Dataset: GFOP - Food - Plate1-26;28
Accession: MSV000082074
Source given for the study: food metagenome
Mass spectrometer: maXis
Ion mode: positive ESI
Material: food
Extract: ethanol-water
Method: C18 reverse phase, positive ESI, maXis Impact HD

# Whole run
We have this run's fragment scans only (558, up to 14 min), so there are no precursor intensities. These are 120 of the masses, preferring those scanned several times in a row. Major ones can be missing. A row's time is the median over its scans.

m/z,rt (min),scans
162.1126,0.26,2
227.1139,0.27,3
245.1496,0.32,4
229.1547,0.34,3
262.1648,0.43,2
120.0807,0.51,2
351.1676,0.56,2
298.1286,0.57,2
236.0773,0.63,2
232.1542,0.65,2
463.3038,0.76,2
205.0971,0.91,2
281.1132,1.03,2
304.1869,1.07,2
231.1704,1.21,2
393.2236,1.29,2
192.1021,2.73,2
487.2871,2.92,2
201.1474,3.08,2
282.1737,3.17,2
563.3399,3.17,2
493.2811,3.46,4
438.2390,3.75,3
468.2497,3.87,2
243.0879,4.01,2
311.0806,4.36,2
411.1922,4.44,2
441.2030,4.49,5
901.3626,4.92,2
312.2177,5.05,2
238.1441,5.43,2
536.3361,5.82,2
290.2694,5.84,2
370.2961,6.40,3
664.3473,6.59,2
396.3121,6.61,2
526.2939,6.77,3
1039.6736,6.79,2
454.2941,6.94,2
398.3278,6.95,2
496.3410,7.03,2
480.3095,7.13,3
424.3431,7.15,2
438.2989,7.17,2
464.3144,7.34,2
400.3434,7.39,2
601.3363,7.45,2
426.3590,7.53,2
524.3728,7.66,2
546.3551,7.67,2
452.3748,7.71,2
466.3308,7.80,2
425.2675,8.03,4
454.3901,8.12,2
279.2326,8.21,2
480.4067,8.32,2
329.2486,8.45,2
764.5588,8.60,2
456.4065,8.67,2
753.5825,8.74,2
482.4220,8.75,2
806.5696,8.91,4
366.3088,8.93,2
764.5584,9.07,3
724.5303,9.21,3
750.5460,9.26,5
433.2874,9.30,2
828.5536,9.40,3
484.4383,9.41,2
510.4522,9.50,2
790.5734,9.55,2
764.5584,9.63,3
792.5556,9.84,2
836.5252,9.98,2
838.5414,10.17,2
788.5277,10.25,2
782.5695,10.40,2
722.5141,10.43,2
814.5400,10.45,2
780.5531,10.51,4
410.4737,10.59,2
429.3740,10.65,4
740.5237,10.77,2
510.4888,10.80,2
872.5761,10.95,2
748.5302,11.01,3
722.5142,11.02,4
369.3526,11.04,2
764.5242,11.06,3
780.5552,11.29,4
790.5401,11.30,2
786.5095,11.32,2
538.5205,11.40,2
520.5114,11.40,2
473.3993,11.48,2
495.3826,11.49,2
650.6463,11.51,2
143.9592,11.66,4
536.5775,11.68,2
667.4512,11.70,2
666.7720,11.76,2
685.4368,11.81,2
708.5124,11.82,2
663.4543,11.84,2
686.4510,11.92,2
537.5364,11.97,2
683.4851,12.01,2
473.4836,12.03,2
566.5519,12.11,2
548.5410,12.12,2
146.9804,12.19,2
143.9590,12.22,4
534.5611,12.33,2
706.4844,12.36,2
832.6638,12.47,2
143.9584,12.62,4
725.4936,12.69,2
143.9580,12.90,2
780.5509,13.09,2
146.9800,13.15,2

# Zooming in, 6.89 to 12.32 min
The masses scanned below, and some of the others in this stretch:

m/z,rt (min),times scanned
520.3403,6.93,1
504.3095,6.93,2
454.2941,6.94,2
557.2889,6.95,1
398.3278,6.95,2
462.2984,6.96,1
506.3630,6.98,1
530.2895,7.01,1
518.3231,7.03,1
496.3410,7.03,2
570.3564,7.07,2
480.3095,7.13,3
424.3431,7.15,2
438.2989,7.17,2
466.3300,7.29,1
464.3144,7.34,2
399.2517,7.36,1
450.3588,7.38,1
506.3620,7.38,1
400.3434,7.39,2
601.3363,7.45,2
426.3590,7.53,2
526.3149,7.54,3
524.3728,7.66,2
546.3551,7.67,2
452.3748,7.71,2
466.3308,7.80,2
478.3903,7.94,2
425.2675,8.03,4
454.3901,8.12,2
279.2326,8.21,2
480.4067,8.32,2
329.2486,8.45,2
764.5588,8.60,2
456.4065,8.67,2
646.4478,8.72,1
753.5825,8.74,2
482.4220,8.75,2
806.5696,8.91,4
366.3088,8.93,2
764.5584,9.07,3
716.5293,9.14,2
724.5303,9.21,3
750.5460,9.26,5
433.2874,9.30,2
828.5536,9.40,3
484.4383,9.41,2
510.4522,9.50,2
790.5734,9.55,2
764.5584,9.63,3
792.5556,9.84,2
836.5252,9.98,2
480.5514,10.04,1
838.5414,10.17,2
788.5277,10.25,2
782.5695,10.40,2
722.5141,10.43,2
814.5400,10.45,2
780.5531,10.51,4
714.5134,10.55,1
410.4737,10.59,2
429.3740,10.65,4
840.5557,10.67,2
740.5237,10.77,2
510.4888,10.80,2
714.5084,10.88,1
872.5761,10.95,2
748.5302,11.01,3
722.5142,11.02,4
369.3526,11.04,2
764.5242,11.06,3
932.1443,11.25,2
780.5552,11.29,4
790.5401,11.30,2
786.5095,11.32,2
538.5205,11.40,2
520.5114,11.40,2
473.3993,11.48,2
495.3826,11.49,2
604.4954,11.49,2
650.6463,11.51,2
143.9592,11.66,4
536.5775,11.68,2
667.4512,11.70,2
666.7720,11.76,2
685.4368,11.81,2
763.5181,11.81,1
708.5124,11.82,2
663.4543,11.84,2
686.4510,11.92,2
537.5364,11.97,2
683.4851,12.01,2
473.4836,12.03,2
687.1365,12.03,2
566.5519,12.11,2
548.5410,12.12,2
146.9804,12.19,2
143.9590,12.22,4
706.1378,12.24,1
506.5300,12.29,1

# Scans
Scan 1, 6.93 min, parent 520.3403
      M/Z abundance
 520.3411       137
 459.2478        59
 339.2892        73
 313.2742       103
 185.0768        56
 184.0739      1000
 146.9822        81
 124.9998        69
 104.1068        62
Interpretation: A weak lead: LPC 18:2, C26H50NO7P, [M+H]+. Estimated probability 0.54.
Annotated peaks:
  m/z 104.1068 C5H14NO+
  m/z 124.9998 C2H6O4P+
  m/z 184.0739 C5H15NO4P+
  m/z 313.2742 C19H37O3+
  m/z 339.2892 C21H39O3+
  m/z 520.3411 C26H51NO7P+ (precursor)

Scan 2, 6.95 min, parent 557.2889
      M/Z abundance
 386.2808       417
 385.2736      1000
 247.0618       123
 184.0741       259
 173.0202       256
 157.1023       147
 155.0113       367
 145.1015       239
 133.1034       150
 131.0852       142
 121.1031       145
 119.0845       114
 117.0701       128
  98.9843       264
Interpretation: A weak lead: LPG 22:6, C28H45O9P, [M+H]+. Estimated probability 0.67.
Annotated peaks:
  m/z 98.9843 H4O4P+
  m/z 117.0701 C9H9+
  m/z 131.0852 C10H11+
  m/z 145.1015 C11H13+
  m/z 155.0113 C3H8O5P+
  m/z 157.1023 C12H13+
  m/z 247.0618 C13H11O5+
  m/z 386.2808 C25H38O3+•

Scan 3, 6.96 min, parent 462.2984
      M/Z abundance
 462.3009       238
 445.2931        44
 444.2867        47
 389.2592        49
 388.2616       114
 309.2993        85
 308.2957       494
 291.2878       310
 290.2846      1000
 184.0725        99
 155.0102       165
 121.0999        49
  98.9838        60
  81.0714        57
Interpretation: Likely the lipid LPE O-18:3 (C23H44NO6P, [M+H]+). Estimated probability 0.88.
Annotated peaks:
  m/z 98.9838 H4O4P+
  m/z 155.0102 C3H8O5P+
  m/z 290.2846 C20H36N+
  m/z 308.2957 C20H38NO+
  m/z 388.2616 C20H39NO4P+
  m/z 444.2867 C23H43NO5P+
  m/z 462.3009 C23H45NO6P+ (precursor)

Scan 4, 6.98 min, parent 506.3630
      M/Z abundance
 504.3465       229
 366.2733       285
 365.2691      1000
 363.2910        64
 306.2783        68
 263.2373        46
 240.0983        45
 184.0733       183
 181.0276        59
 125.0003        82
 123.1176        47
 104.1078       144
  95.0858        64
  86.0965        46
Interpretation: A weak lead: LPC O-18:2, C26H52NO6P, [M+H]+. Estimated probability 0.56.
Annotated peaks:
  m/z 86.0965 C5H12N+
  m/z 95.0858 C7H11+
  m/z 104.1078 C5H14NO+
  m/z 123.1176 C9H15+
  m/z 125.0003 C2H6O4P+
  m/z 184.0733 C5H15NO4P+
  m/z 263.2373 C18H31O+
  m/z 306.2783 C20H36NO+
  m/z 363.2910 C23H39O3+

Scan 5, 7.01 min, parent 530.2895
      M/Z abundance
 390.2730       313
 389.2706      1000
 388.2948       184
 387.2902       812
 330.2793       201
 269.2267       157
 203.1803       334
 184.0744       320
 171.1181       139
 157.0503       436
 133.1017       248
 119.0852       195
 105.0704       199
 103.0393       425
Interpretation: Ion formula probably C26H45NO8P+. Estimated probability 0.77.
Annotated peaks:
  m/z 103.0393 C4H7O3+
  m/z 105.0704 C8H9+
  m/z 119.0852 C9H11+
  m/z 133.1017 C10H13+
  m/z 157.0503 C7H9O4+
  m/z 171.1181 C13H15+
  m/z 184.0744 C5H15NO4P+
  m/z 203.1803 C15H23+
  m/z 269.2267 C20H29+
  m/z 330.2793 C22H36NO+
  m/z 387.2902 C25H39O3+
  m/z 389.2706 C24H37O4+

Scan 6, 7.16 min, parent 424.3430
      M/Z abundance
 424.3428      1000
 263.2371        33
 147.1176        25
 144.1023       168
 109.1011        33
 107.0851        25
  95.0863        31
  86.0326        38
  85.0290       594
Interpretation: CAR 18:2, C25H45NO4, [M+H]+; acylcarnitine by its class-specific fragments. The chain is known only by its carbons and double bonds.
Annotated peaks:
  m/z 85.0290 C4H5O2+
  m/z 95.0863 C7H11+
  m/z 107.0851 C8H11+
  m/z 109.1011 C8H13+
  m/z 144.1023 C7H14NO2+
  m/z 147.1176 C11H15+
  m/z 263.2371 C18H31O+
  m/z 424.3428 C25H46NO4+ (precursor)

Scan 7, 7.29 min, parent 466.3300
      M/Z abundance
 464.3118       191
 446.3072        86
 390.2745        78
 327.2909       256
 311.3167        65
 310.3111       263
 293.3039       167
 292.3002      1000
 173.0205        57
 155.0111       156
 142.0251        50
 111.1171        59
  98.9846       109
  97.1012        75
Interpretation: Likely the lipid LPE O-18:1 (C23H48NO6P, [M+H]+). Estimated probability 0.88.
Annotated peaks:
  m/z 97.1012 C7H13+
  m/z 98.9846 H4O4P+
  m/z 111.1171 C8H15+
  m/z 155.0111 C3H8O5P+
  m/z 173.0205 C3H10O6P+
  m/z 292.3002 C20H38N+
  m/z 310.3111 C20H40NO+
  m/z 327.2909 C20H39O3+

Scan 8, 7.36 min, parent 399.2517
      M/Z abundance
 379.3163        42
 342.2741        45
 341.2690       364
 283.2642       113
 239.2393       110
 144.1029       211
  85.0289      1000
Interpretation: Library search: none. No formula scored well. Fragments with one fitting formula: 144.1029 C7H14NO2+, 85.0289 C4H5O2+.

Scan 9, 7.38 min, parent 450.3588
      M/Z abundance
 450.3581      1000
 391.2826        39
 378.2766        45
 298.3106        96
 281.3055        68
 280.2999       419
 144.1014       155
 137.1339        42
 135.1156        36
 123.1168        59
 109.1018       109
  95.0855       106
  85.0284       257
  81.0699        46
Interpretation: CAR 20:3, C27H47NO4, [M+H]+; acylcarnitine by its class-specific fragments.
Annotated peaks:
  m/z 81.0699 C6H9+
  m/z 85.0284 C4H5O2+
  m/z 95.0855 C7H11+
  m/z 109.1018 C8H13+
  m/z 123.1168 C9H15+
  m/z 144.1014 C7H14NO2+
  m/z 280.2999 C19H38N+
  m/z 298.3106 C19H40NO+
  m/z 378.2766 C23H38O4+•
  m/z 450.3581 C27H48NO4+ (precursor)

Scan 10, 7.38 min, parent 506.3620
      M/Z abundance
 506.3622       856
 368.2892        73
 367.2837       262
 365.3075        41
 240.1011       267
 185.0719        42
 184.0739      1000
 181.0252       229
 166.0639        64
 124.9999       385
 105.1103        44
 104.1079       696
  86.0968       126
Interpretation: A weak lead: LPC O-18:2, C26H52NO6P, [M+H]+. Estimated probability 0.50.
Annotated peaks:
  m/z 86.0968 C5H12N+
  m/z 104.1079 C5H14NO+
  m/z 124.9999 C2H6O4P+
  m/z 166.0639 C5H13NO3P+
  m/z 184.0739 C5H15NO4P+
  m/z 365.3075 C23H41O3+

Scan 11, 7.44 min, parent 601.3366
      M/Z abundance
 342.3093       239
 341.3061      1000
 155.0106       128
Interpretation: Likely the lipid LPI 18:0 (C27H53O12P, [M+H]+). Estimated probability 0.78.
Annotated peaks:
  m/z 155.0106 C3H8O5P+
  m/z 341.3061 C21H41O3+

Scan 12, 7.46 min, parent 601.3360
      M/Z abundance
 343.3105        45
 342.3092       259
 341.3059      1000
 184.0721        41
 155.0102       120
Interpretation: Likely the lipid LPI 18:0 (C27H53O12P, [M+H]+). Estimated probability 0.78.
Annotated peaks:
  m/z 155.0102 C3H8O5P+
  m/z 341.3059 C21H41O3+

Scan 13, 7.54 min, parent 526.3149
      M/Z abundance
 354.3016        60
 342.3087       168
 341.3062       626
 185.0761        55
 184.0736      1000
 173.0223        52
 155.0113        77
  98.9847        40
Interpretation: A weak lead: LPS 18:0, C24H48NO9P, [M+H]+. Estimated probability 0.58.
Annotated peaks:
  m/z 98.9847 H4O4P+
  m/z 155.0113 C3H8O5P+
  m/z 173.0223 C3H10O6P+
  m/z 184.0736 C5H15NO4P+
  m/z 341.3062 C21H41O3+
  m/z 354.3016 C21H40NO3+

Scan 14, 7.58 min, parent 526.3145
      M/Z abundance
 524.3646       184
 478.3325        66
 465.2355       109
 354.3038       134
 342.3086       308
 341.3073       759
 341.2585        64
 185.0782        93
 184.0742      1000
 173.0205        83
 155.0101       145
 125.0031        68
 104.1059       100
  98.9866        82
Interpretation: A weak lead: LPS 18:0, C24H48NO9P, [M+H]+. Estimated probability 0.57.
Annotated peaks:
  m/z 155.0101 C3H8O5P+
  m/z 173.0205 C3H10O6P+
  m/z 184.0742 C5H15NO4P+
  m/z 341.3073 C21H41O3+

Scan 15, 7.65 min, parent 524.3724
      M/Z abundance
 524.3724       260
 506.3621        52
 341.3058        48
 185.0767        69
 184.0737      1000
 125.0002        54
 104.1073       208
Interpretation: Lipid: LPC 18:0 (C26H54NO7P, [M+H]+).
Annotated peaks:
  m/z 104.1073 C5H14NO+
  m/z 125.0002 C2H6O4P+
  m/z 184.0737 C5H15NO4P+
  m/z 341.3058 C21H41O3+
  m/z 506.3621 C26H53NO6P+
  m/z 524.3724 C26H55NO7P+ (precursor)

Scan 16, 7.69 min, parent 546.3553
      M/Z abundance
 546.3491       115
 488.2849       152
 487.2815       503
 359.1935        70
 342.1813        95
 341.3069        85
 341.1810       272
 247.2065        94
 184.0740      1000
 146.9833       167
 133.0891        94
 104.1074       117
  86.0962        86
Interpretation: Comes out with scan 15, and together they fit one molecule, C26H54NO7P, as [M+H]+ there and [M+Na]+ here. So this ion is probably C26H54NNaO7P+.
Annotated peaks:
  m/z 86.0962 C5H12N+
  m/z 104.1074 C5H14NO+
  m/z 247.2065 C17H27O+
  m/z 341.3069 C21H41O3+
  m/z 342.1813 C15H30NNaO4P+
  m/z 487.2815 C23H45NaO7P+
  m/z 546.3491 C26H54NNaO7P+ (precursor)

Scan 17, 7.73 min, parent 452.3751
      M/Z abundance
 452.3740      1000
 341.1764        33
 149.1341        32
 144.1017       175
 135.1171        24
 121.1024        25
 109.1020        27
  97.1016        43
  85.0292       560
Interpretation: The ion is C27H50NO4+. Estimated probability 1.00. Likely class: Fatty Acyls.
Annotated peaks:
  m/z 85.0292 C4H5O2+
  m/z 97.1016 C7H13+
  m/z 109.1020 C8H13+
  m/z 121.1024 C9H13+
  m/z 135.1171 C10H15+
  m/z 144.1017 C7H14NO2+
  m/z 452.3740 C27H50NO4+ (precursor)

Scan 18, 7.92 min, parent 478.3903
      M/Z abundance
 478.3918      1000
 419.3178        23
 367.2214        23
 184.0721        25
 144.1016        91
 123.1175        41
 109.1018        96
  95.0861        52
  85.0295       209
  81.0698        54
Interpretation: CAR 22:3, C29H51NO4, [M+H]+; acylcarnitine by its class-specific fragments.
Annotated peaks:
  m/z 81.0698 C6H9+
  m/z 85.0295 C4H5O2+
  m/z 95.0861 C7H11+
  m/z 109.1018 C8H13+
  m/z 123.1175 C9H15+
  m/z 144.1016 C7H14NO2+
  m/z 419.3178 C26H43O4+
  m/z 478.3918 C29H52NO4+ (precursor)

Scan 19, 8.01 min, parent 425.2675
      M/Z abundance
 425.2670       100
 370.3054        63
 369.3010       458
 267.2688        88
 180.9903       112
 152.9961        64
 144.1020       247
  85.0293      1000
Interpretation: C27H37O4+; most likely C27H36O4 as [M+H]+. No structure assigned. This scan alone may not settle the call. Estimated probability 0.73.
Annotated peaks:
  m/z 85.0293 C4H5O2+
  m/z 425.2670 C27H37O4+ (precursor)

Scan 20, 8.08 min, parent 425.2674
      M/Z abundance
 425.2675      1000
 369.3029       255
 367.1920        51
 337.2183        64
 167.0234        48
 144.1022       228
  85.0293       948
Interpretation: Ion formula probably C27H37O4+. This scan alone may not settle the call. Estimated probability 0.70.
Annotated peaks:
  m/z 85.0293 C4H5O2+
  m/z 337.2183 C23H29O2+
  m/z 367.1920 C23H27O4+
  m/z 425.2675 C27H37O4+ (precursor)

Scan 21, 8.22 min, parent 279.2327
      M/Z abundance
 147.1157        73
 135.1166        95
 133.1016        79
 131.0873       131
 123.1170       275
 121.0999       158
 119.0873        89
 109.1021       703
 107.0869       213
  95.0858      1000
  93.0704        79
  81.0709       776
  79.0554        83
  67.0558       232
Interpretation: Likely the lipid FA 18:3 (C18H30O2, [M+H]+). Estimated probability 0.82.
Annotated peaks:
  m/z 81.0709 C6H9+
  m/z 93.0704 C7H9+
  m/z 95.0858 C7H11+
  m/z 109.1021 C8H13+
  m/z 123.1170 C9H15+
  m/z 133.1016 C10H13+
  m/z 135.1166 C10H15+

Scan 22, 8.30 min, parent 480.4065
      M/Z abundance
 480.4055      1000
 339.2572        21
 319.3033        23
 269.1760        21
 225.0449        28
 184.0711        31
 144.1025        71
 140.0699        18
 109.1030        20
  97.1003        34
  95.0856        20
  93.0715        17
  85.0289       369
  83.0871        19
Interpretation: acylcarnitine; CAR 22:2; C29H53NO4; [M+H]+. Double-bond position and branching are not determined.
Annotated peaks:
  m/z 85.0289 C4H5O2+
  m/z 95.0856 C7H11+
  m/z 140.0699 C7H10NO2+
  m/z 144.1025 C7H14NO2+
  m/z 269.1760 C15H25O4+
  m/z 480.4055 C29H54NO4+ (precursor)

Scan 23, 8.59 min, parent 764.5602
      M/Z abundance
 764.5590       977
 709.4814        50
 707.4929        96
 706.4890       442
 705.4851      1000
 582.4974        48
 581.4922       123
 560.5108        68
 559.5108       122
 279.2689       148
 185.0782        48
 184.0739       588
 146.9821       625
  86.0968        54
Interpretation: Ion formula probably C42H80NNaO7P+. Estimated probability 0.64.
Annotated peaks:
  m/z 86.0968 C5H12N+
  m/z 146.9821 C2H5NaO4P+
  m/z 279.2689 C19H35O+
  m/z 559.5108 C37H67O3+
  m/z 705.4851 C39H71NaO7P+
  m/z 764.5590 C42H80NNaO7P+ (precursor)

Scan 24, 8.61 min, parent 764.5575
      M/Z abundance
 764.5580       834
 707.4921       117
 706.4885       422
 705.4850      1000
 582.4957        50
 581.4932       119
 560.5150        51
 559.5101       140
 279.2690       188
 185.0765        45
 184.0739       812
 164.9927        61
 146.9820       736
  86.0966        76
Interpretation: Ion formula probably C42H80NNaO7P+. Estimated probability 0.64.
Annotated peaks:
  m/z 86.0966 C5H12N+
  m/z 146.9820 C2H5NaO4P+
  m/z 164.9927 C2H7NaO5P+
  m/z 279.2690 C19H35O+
  m/z 705.4850 C39H71NaO7P+
  m/z 764.5580 C42H80NNaO7P+ (precursor)

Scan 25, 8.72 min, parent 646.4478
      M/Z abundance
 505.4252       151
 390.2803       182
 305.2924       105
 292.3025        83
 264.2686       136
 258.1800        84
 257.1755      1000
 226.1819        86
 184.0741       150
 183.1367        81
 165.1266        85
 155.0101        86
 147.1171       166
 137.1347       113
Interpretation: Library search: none. No formula scored well. Fragments with one fitting formula: 147.1171 C11H15+.

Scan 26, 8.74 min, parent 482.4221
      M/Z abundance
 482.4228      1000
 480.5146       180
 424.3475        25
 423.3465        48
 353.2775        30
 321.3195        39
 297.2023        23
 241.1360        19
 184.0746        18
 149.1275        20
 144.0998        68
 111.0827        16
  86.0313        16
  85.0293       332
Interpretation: A weak lead: CAR 22:1, C29H56NO4, [M]+. This scan alone may not settle the call. Estimated probability 0.55.
Annotated peaks:
  m/z 85.0293 C4H5O2+
  m/z 423.3465 C26H47O4+
  m/z 482.4228 C29H56NO4+ (precursor)

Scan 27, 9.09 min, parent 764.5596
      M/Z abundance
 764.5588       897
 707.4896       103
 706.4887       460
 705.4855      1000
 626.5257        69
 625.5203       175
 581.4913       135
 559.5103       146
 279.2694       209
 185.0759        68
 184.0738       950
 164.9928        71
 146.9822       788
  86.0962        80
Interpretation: Ion formula probably C42H80NNaO7P+. Estimated probability 0.64.
Annotated peaks:
  m/z 86.0962 C5H12N+
  m/z 146.9822 C2H5NaO4P+
  m/z 164.9928 C2H7NaO5P+
  m/z 279.2694 C19H35O+
  m/z 705.4855 C39H71NaO7P+
  m/z 764.5588 C42H80NNaO7P+ (precursor)

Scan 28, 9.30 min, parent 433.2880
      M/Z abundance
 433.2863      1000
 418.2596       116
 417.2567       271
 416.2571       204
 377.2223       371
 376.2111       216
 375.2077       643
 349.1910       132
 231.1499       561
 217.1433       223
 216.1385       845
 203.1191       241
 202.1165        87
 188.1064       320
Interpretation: [M+H]+ of C28H36N2O2, probably CCOc1ccc2c(c1)C(C)=CC(C)(C)N2c1cc(OCC)cc2c1NC(C)(C)C=C2C. Estimated probability 0.71.
Annotated peaks:
  m/z 188.1064 C12H14NO+
  m/z 203.1191 C12H15N2O+
  m/z 216.1385 C14H18NO+
  m/z 231.1499 C14H19N2O+
  m/z 349.1910 C22H25N2O2+
  m/z 375.2077 C24H27N2O2+
  m/z 377.2223 C24H29N2O2+
  m/z 416.2571 C28H34NO2+
  m/z 417.2567 C27H33N2O2+
  m/z 433.2863 C28H37N2O2+ (precursor)
Candidates for C28H36N2O2 [M+H]+, with the chance of each:
  CCOc1ccc2c(c1)C(C)=CC(C)(C)N2c1cc(OCC)cc2c1NC(C)(C)C=C2C (0.71)
  none of these (0.29)

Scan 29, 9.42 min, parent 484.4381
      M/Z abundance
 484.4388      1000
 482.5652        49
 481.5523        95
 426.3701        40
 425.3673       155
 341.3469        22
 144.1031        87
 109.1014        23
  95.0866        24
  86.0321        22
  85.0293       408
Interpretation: The ion is C29H58NO4+. Estimated probability 0.94. Likely class: Fatty Acyls. This scan alone may not settle the call.
Annotated peaks:
  m/z 85.0293 C4H5O2+
  m/z 95.0866 C7H11+
  m/z 109.1014 C8H13+
  m/z 144.1031 C7H14NO2+
  m/z 484.4388 C29H58NO4+ (precursor)

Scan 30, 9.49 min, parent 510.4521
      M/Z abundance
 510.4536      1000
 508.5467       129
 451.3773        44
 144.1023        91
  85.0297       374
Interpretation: The ion is C31H60NO4+.

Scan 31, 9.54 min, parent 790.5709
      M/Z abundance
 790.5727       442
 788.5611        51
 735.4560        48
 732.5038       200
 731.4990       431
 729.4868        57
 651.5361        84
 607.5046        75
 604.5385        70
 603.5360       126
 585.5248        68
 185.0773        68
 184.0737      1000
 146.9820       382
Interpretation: Ion formula probably C44H82NNaO7P+. Estimated probability 0.74. Likely class: Glycerophospholipids.
Annotated peaks:
  m/z 146.9820 C2H5NaO4P+
  m/z 731.4990 C41H73NaO7P+
  m/z 790.5727 C44H82NNaO7P+ (precursor)

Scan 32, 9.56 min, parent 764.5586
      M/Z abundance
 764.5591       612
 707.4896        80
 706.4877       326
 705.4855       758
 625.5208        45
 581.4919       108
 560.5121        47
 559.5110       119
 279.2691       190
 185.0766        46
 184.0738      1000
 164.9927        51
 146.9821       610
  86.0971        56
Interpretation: Ion formula probably C42H80NNaO7P+. Estimated probability 0.64.
Annotated peaks:
  m/z 86.0971 C5H12N+
  m/z 146.9821 C2H5NaO4P+
  m/z 164.9927 C2H7NaO5P+
  m/z 279.2691 C19H35O+
  m/z 559.5110 C37H67O3+
  m/z 705.4855 C39H71NaO7P+
  m/z 764.5591 C42H80NNaO7P+ (precursor)

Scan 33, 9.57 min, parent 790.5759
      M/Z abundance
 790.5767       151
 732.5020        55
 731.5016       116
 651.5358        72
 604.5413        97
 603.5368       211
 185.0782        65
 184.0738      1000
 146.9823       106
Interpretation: Ion formula probably C44H82NNaO7P+. Estimated probability 0.73. Likely class: Glycerophospholipids. This scan alone may not settle the call.
Annotated peaks:
  m/z 146.9823 C2H5NaO4P+
  m/z 731.5016 C41H73NaO7P+
  m/z 790.5767 C44H82NNaO7P+ (precursor)

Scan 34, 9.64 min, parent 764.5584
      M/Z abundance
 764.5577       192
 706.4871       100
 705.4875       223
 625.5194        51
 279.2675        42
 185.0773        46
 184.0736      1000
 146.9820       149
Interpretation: Ion formula probably C42H80NNaO7P+. Estimated probability 0.64.
Annotated peaks:
  m/z 146.9820 C2H5NaO4P+
  m/z 705.4875 C39H71NaO7P+

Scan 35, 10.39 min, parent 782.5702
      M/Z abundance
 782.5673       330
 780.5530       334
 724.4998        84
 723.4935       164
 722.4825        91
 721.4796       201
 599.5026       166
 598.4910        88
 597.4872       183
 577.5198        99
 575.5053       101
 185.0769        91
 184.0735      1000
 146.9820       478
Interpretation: Ion formula probably C42H82NNaO8P+. Estimated probability 0.86. Likely class: Glycerophospholipids.
Annotated peaks:
  m/z 146.9820 C2H5NaO4P+
  m/z 723.4935 C39H73NaO8P+
  m/z 782.5673 C42H82NNaO8P+ (precursor)

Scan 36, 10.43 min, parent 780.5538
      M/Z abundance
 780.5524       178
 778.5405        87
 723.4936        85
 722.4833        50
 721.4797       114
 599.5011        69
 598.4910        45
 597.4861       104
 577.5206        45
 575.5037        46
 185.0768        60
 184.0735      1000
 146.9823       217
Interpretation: Ion formula probably C42H80NNaO8P+. Estimated probability 0.62.
Annotated peaks:
  m/z 146.9823 C2H5NaO4P+
  m/z 599.5011 C37H68NaO4+
  m/z 721.4797 C39H71NaO8P+
  m/z 723.4936 C39H73NaO8P+
  m/z 780.5524 C42H80NNaO8P+ (precursor)

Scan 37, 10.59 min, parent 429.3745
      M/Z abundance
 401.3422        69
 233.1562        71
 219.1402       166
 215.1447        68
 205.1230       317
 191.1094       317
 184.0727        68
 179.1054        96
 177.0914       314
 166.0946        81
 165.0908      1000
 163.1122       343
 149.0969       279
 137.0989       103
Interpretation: The ion is C29H49O2+. Estimated probability 0.94. Likely class: Prenol lipids. This scan alone may not settle the call.
Annotated peaks:
  m/z 149.0969 C10H13O+
  m/z 163.1122 C11H15O+
  m/z 165.0908 C10H13O2+
  m/z 177.0914 C11H13O2+
  m/z 205.1230 C13H17O2+
  m/z 215.1447 C15H19O+
  m/z 401.3422 C27H45O2+

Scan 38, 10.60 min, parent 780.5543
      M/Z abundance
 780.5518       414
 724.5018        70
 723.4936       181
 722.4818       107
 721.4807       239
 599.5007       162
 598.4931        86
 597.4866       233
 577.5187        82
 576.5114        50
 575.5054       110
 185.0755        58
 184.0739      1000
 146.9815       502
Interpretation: Ion formula probably C42H80NNaO8P+. Estimated probability 0.62. Likely class: Glycerophospholipids.
Annotated peaks:
  m/z 146.9815 C2H5NaO4P+
  m/z 598.4931 C33H70NNaO4P+
  m/z 599.5007 C37H68NaO4+
  m/z 721.4807 C39H71NaO8P+
  m/z 723.4936 C39H73NaO8P+
  m/z 780.5518 C42H80NNaO8P+ (precursor)

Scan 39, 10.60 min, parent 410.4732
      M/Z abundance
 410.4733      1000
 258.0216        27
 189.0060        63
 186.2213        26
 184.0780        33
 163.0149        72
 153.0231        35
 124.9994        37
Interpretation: Ion formula probably C28H60N+. This scan alone may not settle the call.

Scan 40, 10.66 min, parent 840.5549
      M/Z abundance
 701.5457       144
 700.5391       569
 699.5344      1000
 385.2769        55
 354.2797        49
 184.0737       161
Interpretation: The ion is C49H79NO8P+.

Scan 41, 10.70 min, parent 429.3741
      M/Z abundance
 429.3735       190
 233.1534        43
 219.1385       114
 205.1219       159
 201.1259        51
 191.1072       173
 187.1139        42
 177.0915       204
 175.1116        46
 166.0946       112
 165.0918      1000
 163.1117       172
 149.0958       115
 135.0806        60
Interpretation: C29H49O2+; most likely C29H48O2 as [M+H]+. No structure assigned. Estimated probability 0.72. Likely class: Prenol lipids.
Annotated peaks:
  m/z 135.0806 C9H11O+
  m/z 149.0958 C10H13O+
  m/z 163.1117 C11H15O+
  m/z 165.0918 C10H13O2+
  m/z 175.1116 C12H15O+
  m/z 177.0915 C11H13O2+
  m/z 191.1072 C12H15O2+
  m/z 205.1219 C13H17O2+
  m/z 219.1385 C14H19O2+
  m/z 233.1534 C15H21O2+
  m/z 429.3735 C29H49O2+ (precursor)

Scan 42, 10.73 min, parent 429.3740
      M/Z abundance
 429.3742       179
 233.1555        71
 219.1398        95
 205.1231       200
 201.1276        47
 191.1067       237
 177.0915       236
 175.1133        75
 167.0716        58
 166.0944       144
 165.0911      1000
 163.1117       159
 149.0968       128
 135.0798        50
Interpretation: C29H49O2+; most likely C29H48O2 as [M+H]+. No structure assigned. Estimated probability 0.72. Likely class: Prenol lipids.
Annotated peaks:
  m/z 135.0798 C9H11O+
  m/z 149.0968 C10H13O+
  m/z 163.1117 C11H15O+
  m/z 165.0911 C10H13O2+
  m/z 177.0915 C11H13O2+
  m/z 191.1067 C12H15O2+
  m/z 201.1276 C14H17O+
  m/z 205.1231 C13H17O2+
  m/z 429.3742 C29H49O2+ (precursor)

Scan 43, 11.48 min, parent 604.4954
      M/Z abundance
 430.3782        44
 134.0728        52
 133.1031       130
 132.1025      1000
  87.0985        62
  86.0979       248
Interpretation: Ion formula probably C37H66NO5+. Estimated probability 0.51.
Annotated peaks:
  m/z 132.1025 C6H14NO2+

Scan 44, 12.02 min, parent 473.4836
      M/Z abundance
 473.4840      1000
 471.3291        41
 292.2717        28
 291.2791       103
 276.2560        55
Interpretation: Ion formula probably C32H61N2+. Estimated probability 0.71.
Annotated peaks:
  m/z 276.2560 C18H32N2+•
  m/z 291.2791 C19H35N2+
  m/z 473.4840 C32H61N2+ (precursor)

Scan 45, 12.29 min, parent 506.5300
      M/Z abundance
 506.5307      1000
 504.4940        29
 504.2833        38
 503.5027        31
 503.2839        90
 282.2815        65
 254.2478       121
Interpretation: Ion formula probably C34H68NO+.

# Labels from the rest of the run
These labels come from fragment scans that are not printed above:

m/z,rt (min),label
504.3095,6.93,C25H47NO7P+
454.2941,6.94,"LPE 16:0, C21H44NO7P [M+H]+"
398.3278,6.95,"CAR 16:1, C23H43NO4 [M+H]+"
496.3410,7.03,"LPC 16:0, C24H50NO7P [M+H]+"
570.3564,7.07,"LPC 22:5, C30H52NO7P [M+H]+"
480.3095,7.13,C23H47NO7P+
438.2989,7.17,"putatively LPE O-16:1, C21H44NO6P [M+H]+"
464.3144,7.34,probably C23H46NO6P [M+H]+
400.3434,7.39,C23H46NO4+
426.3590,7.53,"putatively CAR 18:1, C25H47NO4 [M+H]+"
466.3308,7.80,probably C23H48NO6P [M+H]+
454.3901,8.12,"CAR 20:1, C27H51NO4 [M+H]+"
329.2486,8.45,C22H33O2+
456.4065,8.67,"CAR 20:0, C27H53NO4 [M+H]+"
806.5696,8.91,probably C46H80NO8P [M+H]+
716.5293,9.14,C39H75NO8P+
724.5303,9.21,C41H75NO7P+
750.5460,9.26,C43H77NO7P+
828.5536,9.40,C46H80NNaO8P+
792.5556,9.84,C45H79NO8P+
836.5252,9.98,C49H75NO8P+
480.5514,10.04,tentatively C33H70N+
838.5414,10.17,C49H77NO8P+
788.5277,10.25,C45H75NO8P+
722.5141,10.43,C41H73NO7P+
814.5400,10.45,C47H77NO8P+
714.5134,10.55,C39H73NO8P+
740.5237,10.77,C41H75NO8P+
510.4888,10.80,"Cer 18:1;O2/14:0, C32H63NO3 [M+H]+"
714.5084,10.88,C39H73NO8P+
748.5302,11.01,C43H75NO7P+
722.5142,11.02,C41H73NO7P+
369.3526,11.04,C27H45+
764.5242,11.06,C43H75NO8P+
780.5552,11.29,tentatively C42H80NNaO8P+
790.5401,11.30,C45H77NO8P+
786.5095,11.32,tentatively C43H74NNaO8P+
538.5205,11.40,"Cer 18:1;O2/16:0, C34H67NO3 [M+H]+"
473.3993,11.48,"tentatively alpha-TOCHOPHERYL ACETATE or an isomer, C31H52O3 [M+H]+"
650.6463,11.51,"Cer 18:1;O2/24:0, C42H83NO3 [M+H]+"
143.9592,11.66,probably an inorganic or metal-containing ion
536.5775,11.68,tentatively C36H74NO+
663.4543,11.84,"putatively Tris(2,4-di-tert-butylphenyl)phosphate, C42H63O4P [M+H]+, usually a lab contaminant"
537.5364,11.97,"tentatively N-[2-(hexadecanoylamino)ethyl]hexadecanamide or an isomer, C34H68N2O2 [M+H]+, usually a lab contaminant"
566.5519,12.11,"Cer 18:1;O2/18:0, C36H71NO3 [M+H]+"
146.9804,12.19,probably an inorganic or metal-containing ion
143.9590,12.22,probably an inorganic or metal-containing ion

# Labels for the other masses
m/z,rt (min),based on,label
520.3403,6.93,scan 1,"tentatively LPC 18:2, C26H50NO7P [M+H]+"
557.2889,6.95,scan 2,"tentatively LPG 22:6, C28H45O9P [M+H]+"
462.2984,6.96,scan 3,"likely LPE O-18:3, C23H44NO6P [M+H]+"
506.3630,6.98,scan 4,"tentatively LPC O-18:2, C26H52NO6P [M+H]+"
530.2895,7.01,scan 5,tentatively C26H45NO8P+
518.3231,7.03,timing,probably [M+Na]+ of the molecule that gives 496.3410 (LPC 16:0)
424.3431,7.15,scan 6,"CAR 18:2, C25H45NO4 [M+H]+"
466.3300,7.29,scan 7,"likely LPE O-18:1, C23H48NO6P [M+H]+"
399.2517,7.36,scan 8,no label
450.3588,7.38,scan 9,"CAR 20:3, C27H47NO4 [M+H]+"
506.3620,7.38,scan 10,"tentatively LPC O-18:2, C26H52NO6P [M+H]+"
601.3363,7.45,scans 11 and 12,"likely LPI 18:0, C27H53O12P [M+H]+"
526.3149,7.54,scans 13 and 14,"tentatively LPS 18:0, C24H48NO9P [M+H]+"
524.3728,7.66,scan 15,"LPC 18:0, C26H54NO7P [M+H]+"
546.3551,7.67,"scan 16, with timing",probably [M+Na]+ of the molecule that gives 524.3728 (LPC 18:0)
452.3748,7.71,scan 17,C27H50NO4+
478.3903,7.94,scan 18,"CAR 22:3, C29H51NO4 [M+H]+"
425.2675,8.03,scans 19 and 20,probably C27H36O4 [M+H]+
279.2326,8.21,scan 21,"likely FA 18:3, C18H30O2 [M+H]+"
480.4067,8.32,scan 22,"CAR 22:2, C29H53NO4 [M+H]+"
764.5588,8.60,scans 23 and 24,tentatively C42H80NNaO7P+
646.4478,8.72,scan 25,no label
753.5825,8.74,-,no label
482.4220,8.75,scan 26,"tentatively CAR 22:1, C29H56NO4 [M]+"
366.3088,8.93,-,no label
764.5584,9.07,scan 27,tentatively C42H80NNaO7P+
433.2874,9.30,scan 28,"likely CCOc1ccc2c(c1)C(C)=CC(C)(C)N2c1cc(OCC)cc2c1NC(C)(C)C=C2C, C28H36N2O2 [M+H]+, usually a lab contaminant"
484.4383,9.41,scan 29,probably C29H58NO4+
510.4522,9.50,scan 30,probably C31H60NO4+
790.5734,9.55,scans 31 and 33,tentatively C44H82NNaO7P+
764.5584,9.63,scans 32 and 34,tentatively C42H80NNaO7P+
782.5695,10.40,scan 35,tentatively C42H82NNaO8P+
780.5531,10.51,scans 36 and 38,tentatively C42H80NNaO8P+
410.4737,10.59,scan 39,tentatively C28H60N+
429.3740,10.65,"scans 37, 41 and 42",probably C29H48O2 [M+H]+
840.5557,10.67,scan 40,probably C49H79NO8P+
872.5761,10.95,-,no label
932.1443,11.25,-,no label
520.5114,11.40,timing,probably [M+H-H2O]+ of the molecule that gives 538.5205 (Cer 18:1;O2/16:0)
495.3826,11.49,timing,probably [M+Na]+ of the molecule that gives 473.3993 (tentatively alpha-TOCHOPHERYL ACETATE or an isomer)
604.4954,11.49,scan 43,tentatively C37H66NO5+
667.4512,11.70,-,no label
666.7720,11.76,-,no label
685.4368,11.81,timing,"probably [M+Na]+ of the molecule that gives 663.4543 (putatively Tris(2,4-di-tert-butylphenyl)phosphate), usually a lab contaminant"
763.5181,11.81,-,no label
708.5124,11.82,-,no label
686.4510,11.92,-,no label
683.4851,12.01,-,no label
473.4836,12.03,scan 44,tentatively C32H61N2+
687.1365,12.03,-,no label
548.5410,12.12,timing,probably [M+H-H2O]+ of the molecule that gives 566.5519 (Cer 18:1;O2/18:0)
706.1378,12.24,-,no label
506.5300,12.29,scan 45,tentatively C34H68NO+

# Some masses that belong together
- At 7.03 min, 2 masses probably come from one molecule, LPC 16:0 (C24H50NO7P): 496.3410 [M+H]+ and 518.3231 [M+Na]+.
- At 7.66 min, 2 masses probably come from one molecule, LPC 18:0 (C26H54NO7P): 524.3728 [M+H]+ and 546.3551 [M+Na]+.
- At 11.40 min, 2 masses probably come from one molecule, Cer 18:1;O2/16:0 (C34H67NO3): 538.5205 [M+H]+ and 520.5114 [M+H-H2O]+.
- At 11.48 min, 2 masses probably come from one molecule, tentatively alpha-TOCHOPHERYL ACETATE or an isomer (C31H52O3): 473.3993 [M+H]+ and 495.3826 [M+Na]+.
- At 11.84 min, 2 masses probably come from one molecule, putatively Tris(2,4-di-tert-butylphenyl)phosphate (C42H63O4P), usually a lab contaminant: 663.4543 [M+H]+ and 685.4368 [M+Na]+.
- At 12.11 min, 2 masses probably come from one molecule, Cer 18:1;O2/18:0 (C36H71NO3): 566.5519 [M+H]+ and 548.5410 [M+H-H2O]+.